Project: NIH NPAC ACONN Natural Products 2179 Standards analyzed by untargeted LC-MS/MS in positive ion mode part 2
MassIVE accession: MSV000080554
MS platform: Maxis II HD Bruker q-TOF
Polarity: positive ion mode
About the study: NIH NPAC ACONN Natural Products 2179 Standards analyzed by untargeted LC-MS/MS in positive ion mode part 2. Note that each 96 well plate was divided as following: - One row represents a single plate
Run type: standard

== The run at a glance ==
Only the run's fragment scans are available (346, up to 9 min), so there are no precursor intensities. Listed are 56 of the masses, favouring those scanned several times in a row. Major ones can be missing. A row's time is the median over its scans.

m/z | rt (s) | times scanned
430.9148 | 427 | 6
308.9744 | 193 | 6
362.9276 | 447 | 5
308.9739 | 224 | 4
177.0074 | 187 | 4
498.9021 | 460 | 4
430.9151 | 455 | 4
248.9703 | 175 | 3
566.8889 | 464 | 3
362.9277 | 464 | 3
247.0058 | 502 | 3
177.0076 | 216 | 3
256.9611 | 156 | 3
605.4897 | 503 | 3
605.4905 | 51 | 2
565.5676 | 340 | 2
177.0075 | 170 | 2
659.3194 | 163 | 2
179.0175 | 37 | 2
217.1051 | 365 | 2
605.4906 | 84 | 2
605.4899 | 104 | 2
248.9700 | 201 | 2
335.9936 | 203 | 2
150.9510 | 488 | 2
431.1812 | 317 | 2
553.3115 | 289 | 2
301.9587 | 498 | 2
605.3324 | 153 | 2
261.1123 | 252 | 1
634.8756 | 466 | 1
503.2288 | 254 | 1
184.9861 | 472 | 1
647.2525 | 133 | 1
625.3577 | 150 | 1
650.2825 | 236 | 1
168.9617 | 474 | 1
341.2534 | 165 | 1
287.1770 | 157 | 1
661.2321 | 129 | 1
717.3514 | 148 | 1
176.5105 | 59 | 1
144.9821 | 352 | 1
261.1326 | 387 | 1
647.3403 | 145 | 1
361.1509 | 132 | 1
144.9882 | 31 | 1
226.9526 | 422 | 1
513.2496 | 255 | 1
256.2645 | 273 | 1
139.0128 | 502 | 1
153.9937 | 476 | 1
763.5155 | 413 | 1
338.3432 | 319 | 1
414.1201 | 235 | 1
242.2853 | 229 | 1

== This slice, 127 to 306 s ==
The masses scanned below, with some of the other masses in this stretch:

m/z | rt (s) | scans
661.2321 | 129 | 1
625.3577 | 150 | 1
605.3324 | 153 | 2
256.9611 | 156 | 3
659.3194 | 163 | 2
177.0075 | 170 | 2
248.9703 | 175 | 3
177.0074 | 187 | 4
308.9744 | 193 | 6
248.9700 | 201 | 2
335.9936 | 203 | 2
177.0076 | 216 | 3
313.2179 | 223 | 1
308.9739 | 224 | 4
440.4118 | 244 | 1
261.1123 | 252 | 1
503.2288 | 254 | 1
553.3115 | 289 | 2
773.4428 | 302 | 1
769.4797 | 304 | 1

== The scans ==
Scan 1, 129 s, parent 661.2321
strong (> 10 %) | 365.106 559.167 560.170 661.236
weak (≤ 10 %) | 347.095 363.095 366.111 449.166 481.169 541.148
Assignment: Ion C27H42NaO17+, likely [M+Na]+ of C27H42O17; structure open. (p = 0.94). Class: Organooxygen compounds.
Possible structures for C27H42O17 [M+Na]+ (probability):
  0.14 Kanokoside C, CC(C)CC(=O)OC1OC=C(COC2OC(COC3OC(CO)C(O)C(O)C3O)C(O)C(O)C2O)C2C3OC3C(O)(CO)C12
  0.05 CC(C)CC(=O)OC1OC=C(COC2OC(CO)C(OC3OC(CO)C(O)C(O)C3O)C(O)C2O)C2C3OC3C(O)(CO)C12 (in silico)
  0.81 other

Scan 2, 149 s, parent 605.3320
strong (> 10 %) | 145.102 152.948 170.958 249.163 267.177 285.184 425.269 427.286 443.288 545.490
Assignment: Composition C33H49O10+; not identified further. (p = 0.97)

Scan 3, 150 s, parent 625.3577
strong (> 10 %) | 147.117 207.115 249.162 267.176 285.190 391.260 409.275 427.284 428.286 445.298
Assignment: Composition C33H53O11+; not identified further. (p = 0.90). Class: Steroids and steroid derivatives.
Possible structures for C33H52O11 [M+H]+ (probability):
  0.15 CC1C2C(CC3C4CC=C5CC(O)CC(O)C5(C)C4C(O)CC32C)OC12CCC(C)(COC1OC(CO)C(O)C(O)C1O)O2
  0.85 other

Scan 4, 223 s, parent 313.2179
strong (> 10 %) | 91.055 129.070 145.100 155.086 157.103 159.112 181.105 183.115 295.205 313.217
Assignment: Composition C21H29O2+; not identified further. (p = 0.94)

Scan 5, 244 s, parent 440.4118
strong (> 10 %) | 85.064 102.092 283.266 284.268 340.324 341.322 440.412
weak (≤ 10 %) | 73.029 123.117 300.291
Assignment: Ion C27H54NO3+, likely [M+H]+ of C27H53NO3; structure open. (p = 0.93). Class: Fatty Acyls.
Possible structures for C27H53NO3 [M+H]+ (probability):
  0.21 CCCCCCCCCCCCCCCC(=O)OCCN1C(C)(C)CC(O)CC1(C)C (in silico)
  0.79 other

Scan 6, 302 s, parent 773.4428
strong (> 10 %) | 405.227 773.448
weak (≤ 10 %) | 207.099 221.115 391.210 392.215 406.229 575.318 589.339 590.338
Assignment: C41H66O12, seen as [M+Na]+; assigned to Monactin, CCC1CC2CCC(O2)C(C)C(=O)OC(C)CC2CCC(O2)C(C)C(=O)OC(C)CC2CCC(O2)C(C)C(=O)OC(C)CC2CCC(O2)C(C)C(=O)O1. (p = 0.99). Class: Macrolides and analogues.
Possible structures for C41H66O12 [M+Na]+ (probability):
  0.99 Monactin, CCC1CC2CCC(O2)C(C)C(=O)OC(C)CC2CCC(O2)C(C)C(=O)OC(C)CC2CCC(O2)C(C)C(=O)OC(C)CC2CCC(O2)C(C)C(=O)O1
  0.01 other

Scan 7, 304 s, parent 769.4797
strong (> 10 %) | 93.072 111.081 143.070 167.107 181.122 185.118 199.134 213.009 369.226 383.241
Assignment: Composition C41H69O13+; not identified further. (p = 0.95).
Possible structures for C41H68O13 [M+H]+ (probability):
  0.45 CCC(O)CC1CCC(C(C)C(=O)OC(C)CC2CCC(C(C)C(=O)OC(C)CC3CCC(C(C)C(=O)OC(C)CC4CCC(C(C)C(=O)O)O4)O3)O2)O1
  0.55 other

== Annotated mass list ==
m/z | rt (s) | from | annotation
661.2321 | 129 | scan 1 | probably C27H42O17 [M+Na]+
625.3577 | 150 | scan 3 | C33H53O11+
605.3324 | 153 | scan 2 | C33H49O10+
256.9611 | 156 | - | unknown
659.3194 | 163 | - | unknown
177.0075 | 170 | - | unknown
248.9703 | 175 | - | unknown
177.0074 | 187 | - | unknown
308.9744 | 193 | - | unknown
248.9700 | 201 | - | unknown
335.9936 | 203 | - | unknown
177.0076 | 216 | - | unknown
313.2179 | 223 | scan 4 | C21H29O2+
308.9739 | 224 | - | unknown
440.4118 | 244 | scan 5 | probably C27H53NO3 [M+H]+
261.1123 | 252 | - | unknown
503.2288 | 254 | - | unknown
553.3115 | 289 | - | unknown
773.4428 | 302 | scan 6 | Monactin, C41H66O12 [M+Na]+
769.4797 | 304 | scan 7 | C41H69O13+